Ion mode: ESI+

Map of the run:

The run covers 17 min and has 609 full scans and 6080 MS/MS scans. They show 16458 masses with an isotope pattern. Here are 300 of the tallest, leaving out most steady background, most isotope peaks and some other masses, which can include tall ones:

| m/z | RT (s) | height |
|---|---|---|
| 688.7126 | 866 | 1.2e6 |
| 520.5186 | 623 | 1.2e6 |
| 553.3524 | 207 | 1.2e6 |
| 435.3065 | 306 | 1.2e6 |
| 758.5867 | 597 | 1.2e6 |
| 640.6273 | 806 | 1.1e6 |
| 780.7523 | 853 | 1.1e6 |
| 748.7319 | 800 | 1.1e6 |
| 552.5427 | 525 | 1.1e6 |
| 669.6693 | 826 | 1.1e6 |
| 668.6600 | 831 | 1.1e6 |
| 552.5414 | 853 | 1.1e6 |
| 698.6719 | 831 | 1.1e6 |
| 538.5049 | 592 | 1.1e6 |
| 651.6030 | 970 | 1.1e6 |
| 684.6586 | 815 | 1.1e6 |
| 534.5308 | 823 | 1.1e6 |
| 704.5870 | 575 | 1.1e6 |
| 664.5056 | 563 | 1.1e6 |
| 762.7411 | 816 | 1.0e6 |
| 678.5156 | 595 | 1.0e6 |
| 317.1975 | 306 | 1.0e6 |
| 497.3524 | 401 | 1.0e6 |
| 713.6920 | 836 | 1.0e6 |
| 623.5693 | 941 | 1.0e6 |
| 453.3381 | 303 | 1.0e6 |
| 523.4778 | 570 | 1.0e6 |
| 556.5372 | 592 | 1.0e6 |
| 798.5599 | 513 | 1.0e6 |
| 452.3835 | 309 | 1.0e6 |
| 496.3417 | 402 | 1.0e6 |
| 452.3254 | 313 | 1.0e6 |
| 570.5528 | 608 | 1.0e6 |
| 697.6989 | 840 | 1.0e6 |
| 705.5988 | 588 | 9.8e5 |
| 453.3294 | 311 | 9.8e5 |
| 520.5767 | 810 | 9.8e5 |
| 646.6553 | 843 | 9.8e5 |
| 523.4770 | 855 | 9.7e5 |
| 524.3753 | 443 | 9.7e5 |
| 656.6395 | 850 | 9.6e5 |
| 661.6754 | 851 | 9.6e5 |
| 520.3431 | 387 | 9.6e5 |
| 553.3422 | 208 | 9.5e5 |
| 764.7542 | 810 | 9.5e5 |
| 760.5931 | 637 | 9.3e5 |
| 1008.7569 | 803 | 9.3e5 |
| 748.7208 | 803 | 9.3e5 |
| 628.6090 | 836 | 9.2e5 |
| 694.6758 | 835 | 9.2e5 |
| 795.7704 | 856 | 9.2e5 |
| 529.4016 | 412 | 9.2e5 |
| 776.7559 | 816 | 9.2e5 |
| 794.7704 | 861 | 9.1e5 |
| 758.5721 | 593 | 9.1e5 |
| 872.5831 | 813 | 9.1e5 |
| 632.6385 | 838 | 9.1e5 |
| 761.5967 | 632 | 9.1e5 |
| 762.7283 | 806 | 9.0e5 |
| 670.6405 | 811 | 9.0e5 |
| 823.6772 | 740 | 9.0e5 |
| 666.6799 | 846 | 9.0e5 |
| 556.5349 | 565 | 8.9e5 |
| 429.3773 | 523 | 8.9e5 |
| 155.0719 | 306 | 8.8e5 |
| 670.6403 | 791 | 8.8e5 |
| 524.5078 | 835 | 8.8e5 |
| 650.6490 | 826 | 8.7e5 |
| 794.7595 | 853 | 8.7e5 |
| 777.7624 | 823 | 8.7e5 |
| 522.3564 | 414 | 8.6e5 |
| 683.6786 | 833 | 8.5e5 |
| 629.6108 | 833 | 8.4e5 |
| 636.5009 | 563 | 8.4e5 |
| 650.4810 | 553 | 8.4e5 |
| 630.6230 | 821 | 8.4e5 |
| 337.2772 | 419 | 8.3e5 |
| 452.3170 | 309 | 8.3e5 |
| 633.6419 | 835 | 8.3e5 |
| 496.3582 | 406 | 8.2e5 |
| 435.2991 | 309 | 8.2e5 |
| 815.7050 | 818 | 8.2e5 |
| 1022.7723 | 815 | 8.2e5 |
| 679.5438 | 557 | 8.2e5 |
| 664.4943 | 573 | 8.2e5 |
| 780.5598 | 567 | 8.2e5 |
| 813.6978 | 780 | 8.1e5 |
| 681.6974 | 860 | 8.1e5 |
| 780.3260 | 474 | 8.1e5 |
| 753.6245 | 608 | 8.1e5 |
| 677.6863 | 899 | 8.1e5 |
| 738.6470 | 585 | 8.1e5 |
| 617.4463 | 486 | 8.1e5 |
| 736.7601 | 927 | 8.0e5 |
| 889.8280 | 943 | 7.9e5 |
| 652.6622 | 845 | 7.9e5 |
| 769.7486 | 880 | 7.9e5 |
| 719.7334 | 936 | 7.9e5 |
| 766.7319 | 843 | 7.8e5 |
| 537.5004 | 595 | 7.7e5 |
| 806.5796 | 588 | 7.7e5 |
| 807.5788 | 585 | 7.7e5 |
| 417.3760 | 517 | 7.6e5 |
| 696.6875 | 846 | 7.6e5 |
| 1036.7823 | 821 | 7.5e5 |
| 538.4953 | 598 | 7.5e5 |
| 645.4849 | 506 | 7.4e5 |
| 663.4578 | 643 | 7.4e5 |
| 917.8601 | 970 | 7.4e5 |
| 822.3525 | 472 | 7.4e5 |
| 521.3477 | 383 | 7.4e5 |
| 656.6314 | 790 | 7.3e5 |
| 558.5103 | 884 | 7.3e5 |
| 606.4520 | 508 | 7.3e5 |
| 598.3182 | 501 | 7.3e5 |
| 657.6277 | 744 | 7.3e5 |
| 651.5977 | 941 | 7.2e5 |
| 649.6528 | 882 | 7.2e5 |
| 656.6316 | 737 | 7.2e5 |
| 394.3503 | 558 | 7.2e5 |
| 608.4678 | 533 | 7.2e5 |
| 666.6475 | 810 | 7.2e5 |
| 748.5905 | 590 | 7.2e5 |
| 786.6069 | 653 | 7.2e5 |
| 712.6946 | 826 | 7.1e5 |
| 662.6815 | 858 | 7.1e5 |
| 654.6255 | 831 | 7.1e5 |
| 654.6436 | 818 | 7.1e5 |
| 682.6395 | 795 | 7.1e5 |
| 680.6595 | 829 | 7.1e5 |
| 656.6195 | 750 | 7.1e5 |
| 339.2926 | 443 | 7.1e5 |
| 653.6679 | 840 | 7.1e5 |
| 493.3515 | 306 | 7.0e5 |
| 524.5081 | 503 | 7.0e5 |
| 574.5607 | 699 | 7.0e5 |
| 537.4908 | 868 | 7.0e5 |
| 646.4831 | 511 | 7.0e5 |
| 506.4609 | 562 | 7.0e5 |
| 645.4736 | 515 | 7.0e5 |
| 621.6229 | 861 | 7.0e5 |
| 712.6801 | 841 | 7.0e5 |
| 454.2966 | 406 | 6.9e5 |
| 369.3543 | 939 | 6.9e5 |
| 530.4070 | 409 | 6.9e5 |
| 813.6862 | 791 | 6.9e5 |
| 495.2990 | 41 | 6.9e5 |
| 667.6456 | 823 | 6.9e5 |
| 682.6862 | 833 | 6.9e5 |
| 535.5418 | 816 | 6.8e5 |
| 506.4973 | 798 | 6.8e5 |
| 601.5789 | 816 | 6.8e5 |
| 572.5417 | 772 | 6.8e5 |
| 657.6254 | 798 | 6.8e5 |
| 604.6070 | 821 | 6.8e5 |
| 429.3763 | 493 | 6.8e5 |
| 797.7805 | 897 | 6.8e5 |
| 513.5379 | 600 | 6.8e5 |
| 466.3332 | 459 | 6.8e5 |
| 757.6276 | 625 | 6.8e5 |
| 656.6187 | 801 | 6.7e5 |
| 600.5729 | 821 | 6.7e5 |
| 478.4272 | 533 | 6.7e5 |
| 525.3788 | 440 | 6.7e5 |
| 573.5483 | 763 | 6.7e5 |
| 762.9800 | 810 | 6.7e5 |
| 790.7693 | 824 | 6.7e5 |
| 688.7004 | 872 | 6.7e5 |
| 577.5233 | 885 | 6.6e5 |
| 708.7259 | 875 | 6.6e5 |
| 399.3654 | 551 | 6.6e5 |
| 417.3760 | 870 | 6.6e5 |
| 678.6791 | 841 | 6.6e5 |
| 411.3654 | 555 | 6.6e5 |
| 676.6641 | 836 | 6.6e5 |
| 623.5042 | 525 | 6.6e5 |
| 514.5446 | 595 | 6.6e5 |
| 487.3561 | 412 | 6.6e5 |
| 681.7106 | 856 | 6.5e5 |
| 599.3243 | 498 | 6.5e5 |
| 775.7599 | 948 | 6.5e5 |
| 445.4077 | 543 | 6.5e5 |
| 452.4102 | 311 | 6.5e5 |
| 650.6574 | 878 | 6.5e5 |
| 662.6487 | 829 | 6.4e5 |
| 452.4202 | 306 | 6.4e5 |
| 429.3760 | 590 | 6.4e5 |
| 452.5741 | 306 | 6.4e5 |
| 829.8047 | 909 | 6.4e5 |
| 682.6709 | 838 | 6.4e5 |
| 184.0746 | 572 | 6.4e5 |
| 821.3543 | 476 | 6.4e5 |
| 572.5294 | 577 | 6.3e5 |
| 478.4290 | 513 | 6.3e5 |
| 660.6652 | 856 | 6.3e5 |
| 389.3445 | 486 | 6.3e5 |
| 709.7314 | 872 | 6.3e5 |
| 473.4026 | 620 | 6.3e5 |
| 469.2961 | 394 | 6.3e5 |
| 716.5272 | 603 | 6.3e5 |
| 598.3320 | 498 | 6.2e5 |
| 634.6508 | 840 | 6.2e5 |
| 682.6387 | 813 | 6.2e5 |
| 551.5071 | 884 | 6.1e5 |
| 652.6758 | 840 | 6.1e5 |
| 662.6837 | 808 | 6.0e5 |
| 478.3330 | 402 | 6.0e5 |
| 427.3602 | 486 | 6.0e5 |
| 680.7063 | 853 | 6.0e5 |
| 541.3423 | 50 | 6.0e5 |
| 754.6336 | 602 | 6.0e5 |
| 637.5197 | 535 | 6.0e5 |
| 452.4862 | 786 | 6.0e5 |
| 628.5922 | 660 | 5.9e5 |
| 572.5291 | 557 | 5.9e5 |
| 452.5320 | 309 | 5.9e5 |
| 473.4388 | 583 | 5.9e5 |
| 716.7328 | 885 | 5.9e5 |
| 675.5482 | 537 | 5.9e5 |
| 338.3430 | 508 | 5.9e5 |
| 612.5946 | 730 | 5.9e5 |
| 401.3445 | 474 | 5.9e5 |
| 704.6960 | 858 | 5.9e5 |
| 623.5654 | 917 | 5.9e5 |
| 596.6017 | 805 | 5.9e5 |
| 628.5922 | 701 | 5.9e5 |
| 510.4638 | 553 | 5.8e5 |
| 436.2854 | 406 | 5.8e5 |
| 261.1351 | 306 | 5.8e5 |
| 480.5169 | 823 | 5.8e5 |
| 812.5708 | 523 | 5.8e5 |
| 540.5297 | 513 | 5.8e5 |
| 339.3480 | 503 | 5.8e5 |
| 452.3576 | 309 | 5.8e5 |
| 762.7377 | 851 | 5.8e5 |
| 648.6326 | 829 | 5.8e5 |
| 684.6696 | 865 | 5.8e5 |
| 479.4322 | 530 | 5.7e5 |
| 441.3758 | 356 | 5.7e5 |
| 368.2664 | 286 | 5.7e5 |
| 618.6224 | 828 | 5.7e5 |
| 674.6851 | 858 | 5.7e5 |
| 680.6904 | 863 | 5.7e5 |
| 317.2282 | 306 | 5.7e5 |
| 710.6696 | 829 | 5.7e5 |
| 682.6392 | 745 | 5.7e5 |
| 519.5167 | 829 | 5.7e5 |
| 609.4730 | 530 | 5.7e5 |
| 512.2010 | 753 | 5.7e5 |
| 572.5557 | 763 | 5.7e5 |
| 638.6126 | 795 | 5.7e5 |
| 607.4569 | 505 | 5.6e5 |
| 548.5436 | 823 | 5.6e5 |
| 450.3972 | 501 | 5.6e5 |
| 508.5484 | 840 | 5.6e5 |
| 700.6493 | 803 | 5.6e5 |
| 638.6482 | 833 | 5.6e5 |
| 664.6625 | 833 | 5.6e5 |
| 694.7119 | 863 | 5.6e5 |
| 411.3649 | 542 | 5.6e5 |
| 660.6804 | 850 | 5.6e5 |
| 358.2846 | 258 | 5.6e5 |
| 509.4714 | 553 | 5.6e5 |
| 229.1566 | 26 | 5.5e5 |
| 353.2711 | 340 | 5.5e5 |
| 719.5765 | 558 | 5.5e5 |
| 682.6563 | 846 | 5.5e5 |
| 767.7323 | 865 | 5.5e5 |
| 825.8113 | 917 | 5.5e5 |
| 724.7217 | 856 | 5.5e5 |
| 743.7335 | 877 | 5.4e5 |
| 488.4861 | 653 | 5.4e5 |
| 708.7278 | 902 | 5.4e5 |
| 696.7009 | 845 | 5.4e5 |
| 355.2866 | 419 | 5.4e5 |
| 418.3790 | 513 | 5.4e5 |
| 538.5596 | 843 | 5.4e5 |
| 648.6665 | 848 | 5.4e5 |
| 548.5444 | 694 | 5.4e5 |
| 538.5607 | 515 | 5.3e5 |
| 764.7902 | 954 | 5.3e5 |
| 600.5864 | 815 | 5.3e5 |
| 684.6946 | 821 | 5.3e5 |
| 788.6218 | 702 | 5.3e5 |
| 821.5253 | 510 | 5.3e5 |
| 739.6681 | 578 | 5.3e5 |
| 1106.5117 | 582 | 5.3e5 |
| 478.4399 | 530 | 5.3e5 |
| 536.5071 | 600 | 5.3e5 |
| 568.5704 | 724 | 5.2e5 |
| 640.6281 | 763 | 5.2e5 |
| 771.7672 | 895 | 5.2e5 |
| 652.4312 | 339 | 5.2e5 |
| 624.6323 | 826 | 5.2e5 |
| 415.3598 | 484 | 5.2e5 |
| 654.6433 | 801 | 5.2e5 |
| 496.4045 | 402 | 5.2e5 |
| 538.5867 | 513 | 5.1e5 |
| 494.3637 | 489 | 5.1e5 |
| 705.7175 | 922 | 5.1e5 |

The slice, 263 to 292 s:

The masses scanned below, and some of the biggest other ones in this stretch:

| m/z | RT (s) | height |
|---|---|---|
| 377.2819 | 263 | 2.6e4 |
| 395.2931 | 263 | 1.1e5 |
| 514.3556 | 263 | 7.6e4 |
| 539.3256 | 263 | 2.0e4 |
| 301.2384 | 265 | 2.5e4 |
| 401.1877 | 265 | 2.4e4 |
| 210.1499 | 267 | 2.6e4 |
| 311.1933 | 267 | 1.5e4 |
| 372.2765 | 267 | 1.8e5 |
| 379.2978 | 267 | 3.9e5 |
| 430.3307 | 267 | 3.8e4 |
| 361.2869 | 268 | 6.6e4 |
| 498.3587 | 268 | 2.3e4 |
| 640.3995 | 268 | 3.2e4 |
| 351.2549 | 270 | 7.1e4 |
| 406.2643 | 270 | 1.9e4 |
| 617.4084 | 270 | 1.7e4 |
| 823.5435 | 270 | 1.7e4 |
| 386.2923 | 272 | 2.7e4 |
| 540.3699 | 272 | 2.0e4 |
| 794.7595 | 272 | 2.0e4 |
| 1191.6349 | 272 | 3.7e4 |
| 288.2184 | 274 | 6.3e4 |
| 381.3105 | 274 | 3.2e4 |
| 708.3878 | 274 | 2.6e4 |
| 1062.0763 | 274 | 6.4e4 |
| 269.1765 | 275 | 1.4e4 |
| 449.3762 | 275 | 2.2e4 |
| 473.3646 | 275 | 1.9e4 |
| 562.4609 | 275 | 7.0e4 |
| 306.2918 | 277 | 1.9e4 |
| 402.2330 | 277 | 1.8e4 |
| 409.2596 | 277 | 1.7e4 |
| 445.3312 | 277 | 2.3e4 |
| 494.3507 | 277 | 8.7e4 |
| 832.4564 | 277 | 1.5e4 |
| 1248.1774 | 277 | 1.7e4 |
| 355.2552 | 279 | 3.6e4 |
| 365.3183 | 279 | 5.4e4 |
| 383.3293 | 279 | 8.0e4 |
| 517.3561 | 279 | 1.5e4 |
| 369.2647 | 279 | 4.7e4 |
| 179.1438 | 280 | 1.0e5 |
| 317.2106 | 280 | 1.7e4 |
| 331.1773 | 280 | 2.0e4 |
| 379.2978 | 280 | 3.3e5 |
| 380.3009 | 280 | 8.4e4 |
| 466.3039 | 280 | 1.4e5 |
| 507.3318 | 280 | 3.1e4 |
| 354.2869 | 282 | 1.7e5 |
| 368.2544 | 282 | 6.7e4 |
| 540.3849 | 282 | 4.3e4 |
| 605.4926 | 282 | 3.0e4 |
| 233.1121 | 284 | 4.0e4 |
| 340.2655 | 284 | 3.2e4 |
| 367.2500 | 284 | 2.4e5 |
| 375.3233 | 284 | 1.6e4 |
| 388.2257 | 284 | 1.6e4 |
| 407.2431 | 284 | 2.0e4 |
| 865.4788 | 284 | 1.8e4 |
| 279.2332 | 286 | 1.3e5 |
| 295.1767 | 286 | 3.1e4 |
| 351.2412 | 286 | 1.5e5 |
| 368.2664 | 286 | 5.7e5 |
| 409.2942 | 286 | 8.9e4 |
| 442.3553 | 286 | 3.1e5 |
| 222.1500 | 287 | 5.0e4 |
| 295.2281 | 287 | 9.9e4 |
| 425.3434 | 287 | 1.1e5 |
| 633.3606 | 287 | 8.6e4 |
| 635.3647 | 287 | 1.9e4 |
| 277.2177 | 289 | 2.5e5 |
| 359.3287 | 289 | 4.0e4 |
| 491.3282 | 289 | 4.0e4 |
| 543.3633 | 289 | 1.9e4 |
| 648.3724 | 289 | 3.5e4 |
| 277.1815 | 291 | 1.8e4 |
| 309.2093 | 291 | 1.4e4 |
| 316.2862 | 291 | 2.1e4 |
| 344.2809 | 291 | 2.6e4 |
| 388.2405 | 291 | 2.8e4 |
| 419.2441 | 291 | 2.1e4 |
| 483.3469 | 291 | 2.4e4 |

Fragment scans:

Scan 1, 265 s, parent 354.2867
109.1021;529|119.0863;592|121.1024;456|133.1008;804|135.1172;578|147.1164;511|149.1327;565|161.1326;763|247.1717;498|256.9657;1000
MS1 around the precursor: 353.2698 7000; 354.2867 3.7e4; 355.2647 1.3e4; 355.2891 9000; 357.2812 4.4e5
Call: Ion formula probably C17H40NO6+. The call may need more than this one scan. (p = 0.73).
Peaks:
109.1021 C8H13+
119.0863 C9H11+
121.1024 C9H13+
133.1008 C10H13+
135.1172 C10H15+
147.1164 C11H15+
149.1327 C11H17+
161.1326 C12H17+
Possible structures for C17H36O6 [M+NH4]+ (probability):
0.13 CCOC(C)COC(C)COC(C)COC(C)COC(C)CO
0.08 CCOCC(C)OCC(C)OCC(C)OCC(C)OCC(C)O
0.79 not listed

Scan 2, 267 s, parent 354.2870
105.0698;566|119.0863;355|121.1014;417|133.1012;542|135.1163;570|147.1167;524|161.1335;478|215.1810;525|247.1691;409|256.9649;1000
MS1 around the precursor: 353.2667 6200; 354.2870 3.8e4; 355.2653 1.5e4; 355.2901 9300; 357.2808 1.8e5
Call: Ion formula probably C17H40NO6+. The call may need more than this one scan.

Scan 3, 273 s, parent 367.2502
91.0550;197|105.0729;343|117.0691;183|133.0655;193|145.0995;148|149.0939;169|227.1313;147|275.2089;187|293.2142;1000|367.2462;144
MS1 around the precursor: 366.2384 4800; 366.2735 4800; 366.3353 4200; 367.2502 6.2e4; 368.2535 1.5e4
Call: Ion formula probably C21H35O5+. This scan alone may not settle the call. Much of the strong signal is not assigned to this ion.

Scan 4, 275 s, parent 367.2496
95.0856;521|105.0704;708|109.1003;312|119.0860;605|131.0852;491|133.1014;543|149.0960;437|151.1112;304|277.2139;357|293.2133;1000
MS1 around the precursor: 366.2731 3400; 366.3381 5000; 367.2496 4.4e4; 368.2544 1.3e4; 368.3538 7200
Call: Composition C21H35O5+; not identified further. This scan alone may not settle the call. (p = 0.94).
Peaks:
95.0856 C7H11+
105.0704 C8H9+
119.0860 C9H11+
131.0852 C10H11+
133.1014 C10H13+
149.0960 C10H13O+
151.1112 C10H15O+
293.2133 C18H29O3+

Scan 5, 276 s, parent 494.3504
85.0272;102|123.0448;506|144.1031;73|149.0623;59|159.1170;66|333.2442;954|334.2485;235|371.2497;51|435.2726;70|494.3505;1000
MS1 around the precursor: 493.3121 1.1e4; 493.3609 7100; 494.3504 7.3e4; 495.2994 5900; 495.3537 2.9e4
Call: Low-mass fragments fit 159.1170 C12H15+, 144.1031 C7H14NO2+, 123.0448 C7H7O2+.

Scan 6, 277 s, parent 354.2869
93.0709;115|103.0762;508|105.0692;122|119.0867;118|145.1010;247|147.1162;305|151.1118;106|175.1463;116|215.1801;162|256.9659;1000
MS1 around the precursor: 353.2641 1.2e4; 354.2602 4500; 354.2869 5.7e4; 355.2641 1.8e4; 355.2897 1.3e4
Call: Ion formula probably C17H40NO6+. The call may need more than this one scan.

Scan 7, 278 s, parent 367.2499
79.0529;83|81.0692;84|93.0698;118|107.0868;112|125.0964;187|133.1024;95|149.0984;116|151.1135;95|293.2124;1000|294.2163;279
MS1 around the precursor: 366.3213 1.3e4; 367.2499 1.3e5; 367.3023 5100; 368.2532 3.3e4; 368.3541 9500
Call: Ion formula probably C21H35O5+. (p = 0.86).
Peaks:
81.0692 C6H9+
93.0698 C7H9+
107.0868 C8H11+
125.0964 C8H13O+
133.1024 C10H13+
293.2124 C18H29O3+

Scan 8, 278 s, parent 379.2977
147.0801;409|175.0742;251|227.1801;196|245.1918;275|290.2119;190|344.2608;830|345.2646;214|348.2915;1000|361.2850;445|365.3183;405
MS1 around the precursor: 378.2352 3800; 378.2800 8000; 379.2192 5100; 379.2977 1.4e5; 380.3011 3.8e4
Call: Ion formula probably C22H39N2O3+. This scan alone may not settle the call.

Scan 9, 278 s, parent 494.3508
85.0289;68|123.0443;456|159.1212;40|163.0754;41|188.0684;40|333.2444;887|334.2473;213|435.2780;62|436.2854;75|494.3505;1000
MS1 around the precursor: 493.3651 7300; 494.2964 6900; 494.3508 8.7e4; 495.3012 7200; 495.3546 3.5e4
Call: Ion formula probably C28H48NO6+. (p = 0.60).
Peaks:
85.0289 C4H5O2+
123.0443 C7H7O2+
163.0754 C10H11O2+
333.2444 C21H33O3+
435.2780 C25H39O6+
494.3505 C28H48NO6+ precursor

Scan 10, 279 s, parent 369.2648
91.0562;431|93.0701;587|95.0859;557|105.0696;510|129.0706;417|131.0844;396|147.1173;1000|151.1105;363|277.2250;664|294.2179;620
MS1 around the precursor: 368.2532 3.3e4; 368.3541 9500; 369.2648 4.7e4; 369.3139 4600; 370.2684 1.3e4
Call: Ion formula probably C21H37O5+.

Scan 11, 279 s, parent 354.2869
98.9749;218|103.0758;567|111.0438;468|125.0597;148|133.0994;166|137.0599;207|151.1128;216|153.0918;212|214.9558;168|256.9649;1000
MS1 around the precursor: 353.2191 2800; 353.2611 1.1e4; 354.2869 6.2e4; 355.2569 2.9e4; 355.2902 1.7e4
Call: Low-mass fragments fit 151.1128 C10H15O+.

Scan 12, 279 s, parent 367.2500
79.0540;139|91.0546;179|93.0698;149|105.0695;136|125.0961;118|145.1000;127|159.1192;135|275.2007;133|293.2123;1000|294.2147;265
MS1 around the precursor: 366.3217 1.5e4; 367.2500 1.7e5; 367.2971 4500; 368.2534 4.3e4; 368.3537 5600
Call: Ion formula probably C21H35O5+. This scan alone may not settle the call. (p = 0.84).
Peaks:
79.0540 C6H7+
91.0546 C7H7+
93.0698 C7H9+
105.0695 C8H9+
125.0961 C8H13O+
275.2007 C18H27O2+
293.2123 C18H29O3+

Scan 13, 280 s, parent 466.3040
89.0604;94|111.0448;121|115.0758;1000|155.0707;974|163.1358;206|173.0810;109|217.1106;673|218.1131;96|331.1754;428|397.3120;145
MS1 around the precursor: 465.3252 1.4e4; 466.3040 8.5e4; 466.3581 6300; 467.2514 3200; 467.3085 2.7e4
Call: Composition C22H44NO9+; not identified further. (p = 0.99).
Peaks:
89.0604 C4H9O2+
111.0448 C6H7O2+
115.0758 C6H11O2+
155.0707 C8H11O3+
163.1358 C11H17N+•
173.0810 C8H13O4+
217.1106 C13H15NO2+•

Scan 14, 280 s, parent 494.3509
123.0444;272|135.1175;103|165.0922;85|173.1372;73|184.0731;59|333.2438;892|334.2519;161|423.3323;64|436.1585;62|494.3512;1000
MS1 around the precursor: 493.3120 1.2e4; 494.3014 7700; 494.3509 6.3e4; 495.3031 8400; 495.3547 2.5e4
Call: Ion formula probably C28H48NO6+. (p = 0.69).
Peaks:
123.0444 C7H7O2+
135.1175 C10H15+
165.0922 C10H13O2+
333.2438 C21H33O3+
334.2519 C21H34O3+•
494.3512 C28H48NO6+ precursor

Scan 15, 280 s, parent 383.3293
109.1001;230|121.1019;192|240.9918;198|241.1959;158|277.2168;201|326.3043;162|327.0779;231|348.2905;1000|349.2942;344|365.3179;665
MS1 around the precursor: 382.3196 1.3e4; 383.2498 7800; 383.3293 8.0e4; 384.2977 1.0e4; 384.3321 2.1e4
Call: Ion C22H43N2O3+, likely [M+H]+ of C22H42N2O3; structure open. This scan alone may not settle the call. (p = 0.80).
Peaks:
121.1019 C9H13+
326.3043 C20H40NO2+
348.2905 C22H38NO2+
365.3179 C22H41N2O2+

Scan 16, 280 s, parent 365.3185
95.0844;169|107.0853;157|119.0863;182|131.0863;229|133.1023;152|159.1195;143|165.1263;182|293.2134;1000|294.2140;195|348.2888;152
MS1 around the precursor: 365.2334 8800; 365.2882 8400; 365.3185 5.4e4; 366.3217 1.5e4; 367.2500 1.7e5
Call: Ion formula probably C22H41N2O2+. This ion alone may not settle the call.

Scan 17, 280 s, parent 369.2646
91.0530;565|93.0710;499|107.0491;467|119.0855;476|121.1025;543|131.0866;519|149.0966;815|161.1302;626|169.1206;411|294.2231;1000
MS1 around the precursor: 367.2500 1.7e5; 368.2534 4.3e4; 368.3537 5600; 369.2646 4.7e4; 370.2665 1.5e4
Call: Ion formula probably C21H37O5+. This ion alone may not settle the call.

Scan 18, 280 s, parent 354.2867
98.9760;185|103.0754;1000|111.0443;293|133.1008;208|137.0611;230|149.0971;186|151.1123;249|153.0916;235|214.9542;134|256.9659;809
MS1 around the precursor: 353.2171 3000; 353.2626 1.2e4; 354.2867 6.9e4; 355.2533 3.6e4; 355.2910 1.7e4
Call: Low-mass fragments fit 149.0971 C10H13O+, 137.0611 C8H9O2+.

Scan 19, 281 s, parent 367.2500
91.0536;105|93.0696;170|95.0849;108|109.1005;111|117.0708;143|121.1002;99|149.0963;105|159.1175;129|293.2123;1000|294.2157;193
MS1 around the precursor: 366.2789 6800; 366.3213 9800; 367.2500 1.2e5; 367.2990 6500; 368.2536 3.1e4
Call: Ion formula probably C21H35O5+. This scan alone may not settle the call. (p = 0.84).
Peaks:
91.0536 C7H7+
93.0696 C7H9+
95.0849 C7H11+
109.1005 C8H13+
117.0708 C9H9+
149.0963 C10H13O+
159.1175 C12H15+
293.2123 C18H29O3+

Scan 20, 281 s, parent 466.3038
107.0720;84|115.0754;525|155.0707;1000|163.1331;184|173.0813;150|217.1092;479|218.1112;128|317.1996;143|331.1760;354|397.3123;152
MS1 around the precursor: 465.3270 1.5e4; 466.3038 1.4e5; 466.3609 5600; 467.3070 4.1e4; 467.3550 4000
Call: Ion C22H44NO9+, likely [M+NH4]+ of C22H40O9; structure open. (p = 0.96).
Peaks:
115.0754 C6H11O2+
155.0707 C8H11O3+
163.1331 C8H19O3+
173.0813 C8H13O4+
217.1092 C10H17O5+
317.1996 C19H27NO3+•
Possible structures for C22H40O9 [M+NH4]+ (probability):
0.13 CCCCOCCOCCOC(=O)CCCCC(=O)OCCOCCOC(=O)CCC (in silico)
0.87 not listed

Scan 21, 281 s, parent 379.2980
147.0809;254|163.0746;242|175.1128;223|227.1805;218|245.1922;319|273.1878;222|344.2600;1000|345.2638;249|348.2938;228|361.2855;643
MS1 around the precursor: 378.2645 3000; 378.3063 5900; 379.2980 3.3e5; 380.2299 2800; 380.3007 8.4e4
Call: Ion C22H39N2O3+, likely [M+H]+ of C22H38N2O3; structure open. (p = 0.75).
Peaks:
147.0809 C10H11O+
175.1128 C12H15O+
245.1922 C17H25O+
344.2600 C22H34NO2+
361.2855 C22H37N2O2+

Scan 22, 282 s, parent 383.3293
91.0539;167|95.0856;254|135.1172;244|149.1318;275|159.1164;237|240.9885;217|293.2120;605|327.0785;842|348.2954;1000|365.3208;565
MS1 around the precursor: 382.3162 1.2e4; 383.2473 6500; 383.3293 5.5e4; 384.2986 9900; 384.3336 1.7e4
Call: Ion formula probably C22H43N2O3+. This scan alone may not settle the call.

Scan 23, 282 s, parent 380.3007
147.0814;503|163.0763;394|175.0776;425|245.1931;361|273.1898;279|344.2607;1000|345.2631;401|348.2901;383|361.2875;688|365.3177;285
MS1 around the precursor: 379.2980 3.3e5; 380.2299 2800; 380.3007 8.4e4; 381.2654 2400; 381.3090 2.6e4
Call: Ion formula probably C22H39N2O3+. The selected precursor is its M+1 isotope peak.

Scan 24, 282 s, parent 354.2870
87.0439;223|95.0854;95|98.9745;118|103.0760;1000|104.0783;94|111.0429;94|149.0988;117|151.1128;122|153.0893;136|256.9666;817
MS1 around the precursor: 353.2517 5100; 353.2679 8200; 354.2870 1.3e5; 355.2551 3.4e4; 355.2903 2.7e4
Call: Ion formula probably C17H40NO6+. The call may need more than this one scan. (p = 0.53).
Peaks:
87.0439 C4H7O2+
95.0854 C7H11+
103.0760 C5H11O2+
151.1128 C10H15O+

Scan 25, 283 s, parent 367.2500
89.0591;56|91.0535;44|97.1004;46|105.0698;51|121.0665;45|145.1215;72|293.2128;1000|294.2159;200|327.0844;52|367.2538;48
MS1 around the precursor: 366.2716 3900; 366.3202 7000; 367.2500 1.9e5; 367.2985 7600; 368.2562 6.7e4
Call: Ion formula probably C21H35O5+. This scan alone may not settle the call. (p = 0.69).
Peaks:
91.0535 C7H7+
105.0698 C8H9+
293.2128 C18H29O3+
Possible structures for C21H34O5 [M+H]+ (probability):
0.16 Cortolone, CC12CCC(O)CC1CCC1C2C(=O)CC2(C)C1CCC2(O)C(O)CO
0.84 not listed

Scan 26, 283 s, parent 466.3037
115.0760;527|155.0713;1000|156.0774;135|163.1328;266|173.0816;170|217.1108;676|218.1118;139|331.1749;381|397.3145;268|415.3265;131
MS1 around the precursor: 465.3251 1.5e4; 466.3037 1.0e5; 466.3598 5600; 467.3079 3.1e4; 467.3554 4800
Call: Composition C22H44NO9+; not identified further. (p = 0.99).
Peaks:
115.0760 C6H11O2+
155.0713 C8H11O3+
163.1328 C8H19O3+
173.0816 C8H13O4+
217.1108 C13H15NO2+•

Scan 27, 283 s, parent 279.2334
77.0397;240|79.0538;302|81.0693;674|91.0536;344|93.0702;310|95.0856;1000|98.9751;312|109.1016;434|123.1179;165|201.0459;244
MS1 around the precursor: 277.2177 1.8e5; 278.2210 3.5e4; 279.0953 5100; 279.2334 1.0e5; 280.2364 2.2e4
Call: Probably FA 18:3, C18H30O2, as [M+H]+. (p = 0.72).
Peaks:
77.0397 C6H5+
79.0538 C6H7+
81.0693 C6H9+
91.0536 C7H7+
93.0702 C7H9+
95.0856 C7H11+
109.1016 C8H13+
123.1179 C9H15+

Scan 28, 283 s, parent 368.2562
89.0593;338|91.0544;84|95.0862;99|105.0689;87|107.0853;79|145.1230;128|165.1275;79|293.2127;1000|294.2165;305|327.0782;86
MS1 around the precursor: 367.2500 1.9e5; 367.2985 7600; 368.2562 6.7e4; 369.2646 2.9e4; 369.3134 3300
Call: Low-mass fragments fit 107.0853 C8H11+, 95.0862 C7H11+, 91.0544 C7H7+, 89.0593 C4H9O2+. Commonly read as 89.0593 (polyethylene glycol unit), though other structures fit.

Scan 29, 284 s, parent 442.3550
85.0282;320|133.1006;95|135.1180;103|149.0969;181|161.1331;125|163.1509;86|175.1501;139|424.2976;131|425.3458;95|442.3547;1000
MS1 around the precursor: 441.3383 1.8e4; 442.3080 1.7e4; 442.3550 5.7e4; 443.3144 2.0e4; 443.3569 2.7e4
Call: Lipid: CAR 18:1;O (C25H47NO5, [M+H]+). The places of the oxygens and of any double bond are not determined.
Peaks:
85.0282 C4H5O2+
133.1006 C10H13+
135.1180 C10H15+
149.0969 C10H13O+
161.1331 C12H17+
442.3547 C25H48NO5+ precursor

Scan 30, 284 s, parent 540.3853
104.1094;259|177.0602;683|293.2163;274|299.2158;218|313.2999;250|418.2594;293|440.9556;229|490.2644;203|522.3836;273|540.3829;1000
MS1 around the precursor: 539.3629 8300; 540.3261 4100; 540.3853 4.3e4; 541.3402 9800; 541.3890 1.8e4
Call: Unknown.

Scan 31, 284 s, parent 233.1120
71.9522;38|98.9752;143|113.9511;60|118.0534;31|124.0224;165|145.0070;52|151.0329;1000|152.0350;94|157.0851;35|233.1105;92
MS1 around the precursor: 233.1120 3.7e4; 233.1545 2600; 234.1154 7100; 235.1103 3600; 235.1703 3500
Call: Tentatively N-Cyclohexyl-1,3-benzothiazol-2-amine, c1ccc2sc(NC3CCCCC3)nc2c1 (C13H16N2S, [M+H]+). The call may need more than this one scan. (p = 0.51).
Peaks:
124.0224 C6H6NS+
151.0329 C7H7N2S+
233.1105 C13H17N2S+ precursor
Possible structures for C13H16N2S [M+H]+ (probability):
0.51 N-Cyclohexyl-1,3-benzothiazol-2-amine, c1ccc2sc(NC3CCCCC3)nc2c1
0.49 not listed

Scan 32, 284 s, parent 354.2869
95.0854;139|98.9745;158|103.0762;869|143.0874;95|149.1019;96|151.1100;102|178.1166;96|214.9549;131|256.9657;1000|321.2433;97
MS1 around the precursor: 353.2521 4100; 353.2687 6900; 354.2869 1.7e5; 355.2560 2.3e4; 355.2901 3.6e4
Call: Ion formula probably C17H40NO6+. The call may need more than this one scan. Much of the strong signal is not assigned to this ion.

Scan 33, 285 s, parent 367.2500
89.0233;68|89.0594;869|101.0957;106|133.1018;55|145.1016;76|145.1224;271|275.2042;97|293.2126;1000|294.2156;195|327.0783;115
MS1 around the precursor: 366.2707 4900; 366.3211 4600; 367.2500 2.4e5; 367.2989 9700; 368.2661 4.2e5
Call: Ion formula probably C21H35O5+. This scan alone may not settle the call. (p = 0.84).
Peaks:
89.0233 C3H5O3+
101.0957 C6H13O+
133.1018 C10H13+
145.1016 C11H13+
145.1224 C8H17O2+
293.2126 C18H29O3+
Possible structures for C21H34O5 [M+H]+ (probability):
0.15 Cortolone, CC12CCC(O)CC1CCC1C2C(=O)CC2(C)C1CCC2(O)C(O)CO
0.85 not listed

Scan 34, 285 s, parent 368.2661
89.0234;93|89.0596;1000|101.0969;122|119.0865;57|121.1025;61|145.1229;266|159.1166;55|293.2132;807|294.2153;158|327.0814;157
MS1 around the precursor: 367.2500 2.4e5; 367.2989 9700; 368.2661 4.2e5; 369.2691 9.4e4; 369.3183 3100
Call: Ion formula probably C17H38NO7+. The call may need more than this one scan. (p = 0.70).
Peaks:
89.0234 C3H5O3+
89.0596 C4H9O2+
101.0969 C6H13O+
119.0865 C9H11+
121.1025 C9H13+
145.1229 C8H17O2+
159.1166 C12H15+

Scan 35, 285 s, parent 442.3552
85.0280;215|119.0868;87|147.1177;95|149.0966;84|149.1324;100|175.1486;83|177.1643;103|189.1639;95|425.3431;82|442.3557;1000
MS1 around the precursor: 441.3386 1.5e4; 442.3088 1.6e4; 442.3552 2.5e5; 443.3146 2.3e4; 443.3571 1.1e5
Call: Lipid: CAR 18:1;O (C25H47NO5, [M+H]+). The places of the oxygens and of any double bond are not determined.
Peaks:
85.0280 C4H5O2+
119.0868 C9H11+
147.1177 C11H15+
149.0966 C10H13O+
149.1324 C11H17+
175.1486 C13H19+
177.1643 C13H21+
189.1639 C14H21+
442.3557 C25H48NO5+ precursor

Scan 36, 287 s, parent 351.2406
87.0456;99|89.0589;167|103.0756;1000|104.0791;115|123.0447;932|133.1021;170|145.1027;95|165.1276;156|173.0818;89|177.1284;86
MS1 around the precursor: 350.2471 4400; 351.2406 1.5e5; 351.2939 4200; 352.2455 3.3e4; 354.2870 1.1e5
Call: Low-mass fragments fit 145.1027 C11H13+, 133.1021 C10H13+.

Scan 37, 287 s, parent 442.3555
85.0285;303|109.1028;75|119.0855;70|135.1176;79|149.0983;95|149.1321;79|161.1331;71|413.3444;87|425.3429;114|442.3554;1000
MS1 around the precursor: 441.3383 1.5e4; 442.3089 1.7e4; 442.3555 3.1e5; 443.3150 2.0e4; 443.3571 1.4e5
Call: acylcarnitine; CAR 18:1;O; C25H47NO5; [M+H]+. Only the carbons, unsaturation and extra oxygens of the chain are known.
Peaks:
85.0285 C4H5O2+
119.0855 C9H11+
135.1176 C10H15+
149.1321 C11H17+
161.1331 C12H17+
442.3554 C25H48NO5+ precursor

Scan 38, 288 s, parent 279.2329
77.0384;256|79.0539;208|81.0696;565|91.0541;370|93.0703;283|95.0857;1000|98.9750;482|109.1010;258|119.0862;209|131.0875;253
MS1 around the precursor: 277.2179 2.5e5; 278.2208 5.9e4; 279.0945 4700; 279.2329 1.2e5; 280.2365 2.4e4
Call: Composition C18H31O2+; not identified further. (p = 0.93).
Peaks:
77.0384 C6H5+
79.0539 C6H7+
81.0696 C6H9+
91.0541 C7H7+
93.0703 C7H9+
95.0857 C7H11+
109.1010 C8H13+
119.0862 C9H11+

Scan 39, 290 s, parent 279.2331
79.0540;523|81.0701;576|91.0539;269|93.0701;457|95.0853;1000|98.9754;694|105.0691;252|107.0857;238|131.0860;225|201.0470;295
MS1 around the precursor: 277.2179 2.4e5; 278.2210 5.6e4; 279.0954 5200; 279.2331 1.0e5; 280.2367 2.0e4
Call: Composition C18H31O2+; not identified further. (p = 1.00).
Peaks:
79.0540 C6H7+
81.0701 C6H9+
91.0539 C7H7+
93.0701 C7H9+
95.0853 C7H11+
107.0857 C8H11+
131.0860 C10H11+

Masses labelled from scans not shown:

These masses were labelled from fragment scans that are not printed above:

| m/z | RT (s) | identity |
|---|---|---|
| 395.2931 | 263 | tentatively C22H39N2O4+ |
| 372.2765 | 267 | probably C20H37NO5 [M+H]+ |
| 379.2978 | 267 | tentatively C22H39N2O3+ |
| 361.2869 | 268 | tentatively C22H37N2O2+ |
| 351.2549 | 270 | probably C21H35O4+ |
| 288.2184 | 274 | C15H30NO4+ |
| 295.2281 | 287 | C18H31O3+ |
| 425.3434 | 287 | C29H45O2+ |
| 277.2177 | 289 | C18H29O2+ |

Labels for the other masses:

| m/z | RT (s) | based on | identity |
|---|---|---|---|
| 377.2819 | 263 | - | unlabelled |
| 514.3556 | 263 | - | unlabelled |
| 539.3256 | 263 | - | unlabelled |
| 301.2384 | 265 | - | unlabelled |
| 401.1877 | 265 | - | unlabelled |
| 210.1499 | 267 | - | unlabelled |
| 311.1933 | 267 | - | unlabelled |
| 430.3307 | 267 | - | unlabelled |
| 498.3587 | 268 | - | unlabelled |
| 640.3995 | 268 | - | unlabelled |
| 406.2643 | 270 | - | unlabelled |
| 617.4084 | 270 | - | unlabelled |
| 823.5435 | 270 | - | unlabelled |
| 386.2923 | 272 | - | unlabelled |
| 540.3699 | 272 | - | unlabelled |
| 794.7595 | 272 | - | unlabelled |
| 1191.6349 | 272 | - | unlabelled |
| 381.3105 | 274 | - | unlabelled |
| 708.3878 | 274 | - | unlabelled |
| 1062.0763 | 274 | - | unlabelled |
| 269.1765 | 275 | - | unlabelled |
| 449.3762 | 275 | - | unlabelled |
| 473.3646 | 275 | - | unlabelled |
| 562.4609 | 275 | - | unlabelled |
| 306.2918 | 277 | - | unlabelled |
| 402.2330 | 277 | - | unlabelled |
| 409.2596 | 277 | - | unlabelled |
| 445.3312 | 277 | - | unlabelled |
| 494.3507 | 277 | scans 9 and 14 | tentatively C28H48NO6+ |
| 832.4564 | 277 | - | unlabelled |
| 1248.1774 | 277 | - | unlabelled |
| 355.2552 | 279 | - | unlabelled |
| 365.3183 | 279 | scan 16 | tentatively C22H41N2O2+ |
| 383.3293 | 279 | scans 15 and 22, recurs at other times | probably C22H42N2O3 [M+H]+ (perhaps background, or a peak's tail) |
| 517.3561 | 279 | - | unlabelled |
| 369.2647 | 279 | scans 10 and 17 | tentatively C21H37O5+ |
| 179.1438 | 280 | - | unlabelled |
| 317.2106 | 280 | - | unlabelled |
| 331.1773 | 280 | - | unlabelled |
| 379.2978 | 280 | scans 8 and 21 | probably C22H38N2O3 [M+H]+ |
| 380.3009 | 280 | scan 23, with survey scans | probably an isotope peak of 379.2978 |
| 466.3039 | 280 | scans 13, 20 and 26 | probably C22H40O9 [M+NH4]+ |
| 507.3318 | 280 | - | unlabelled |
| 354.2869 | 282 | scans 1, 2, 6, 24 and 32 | tentatively C17H40NO6+ |
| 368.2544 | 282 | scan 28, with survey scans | probably an isotope peak of 367.2500 |
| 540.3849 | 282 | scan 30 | unlabelled |
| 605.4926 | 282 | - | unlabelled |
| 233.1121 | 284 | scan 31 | tentatively N-Cyclohexyl-1,3-benzothiazol-2-amine, C13H16N2S [M+H]+, usually a lab contaminant |
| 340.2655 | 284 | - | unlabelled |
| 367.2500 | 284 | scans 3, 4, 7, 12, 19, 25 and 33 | tentatively C21H35O5+ (the spectrum may be mixed) |
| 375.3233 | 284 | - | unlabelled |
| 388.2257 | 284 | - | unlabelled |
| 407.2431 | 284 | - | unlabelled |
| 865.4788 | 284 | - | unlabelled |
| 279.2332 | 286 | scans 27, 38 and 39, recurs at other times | likely FA 18:3, C18H30O2 [M+H]+ (perhaps background, or a peak's tail) |
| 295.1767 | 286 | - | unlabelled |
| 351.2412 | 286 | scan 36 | unlabelled |
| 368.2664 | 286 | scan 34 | tentatively C17H38NO7+ |
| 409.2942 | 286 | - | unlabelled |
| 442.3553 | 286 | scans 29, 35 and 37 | CAR 18:1;O, C25H47NO5 [M+H]+ |
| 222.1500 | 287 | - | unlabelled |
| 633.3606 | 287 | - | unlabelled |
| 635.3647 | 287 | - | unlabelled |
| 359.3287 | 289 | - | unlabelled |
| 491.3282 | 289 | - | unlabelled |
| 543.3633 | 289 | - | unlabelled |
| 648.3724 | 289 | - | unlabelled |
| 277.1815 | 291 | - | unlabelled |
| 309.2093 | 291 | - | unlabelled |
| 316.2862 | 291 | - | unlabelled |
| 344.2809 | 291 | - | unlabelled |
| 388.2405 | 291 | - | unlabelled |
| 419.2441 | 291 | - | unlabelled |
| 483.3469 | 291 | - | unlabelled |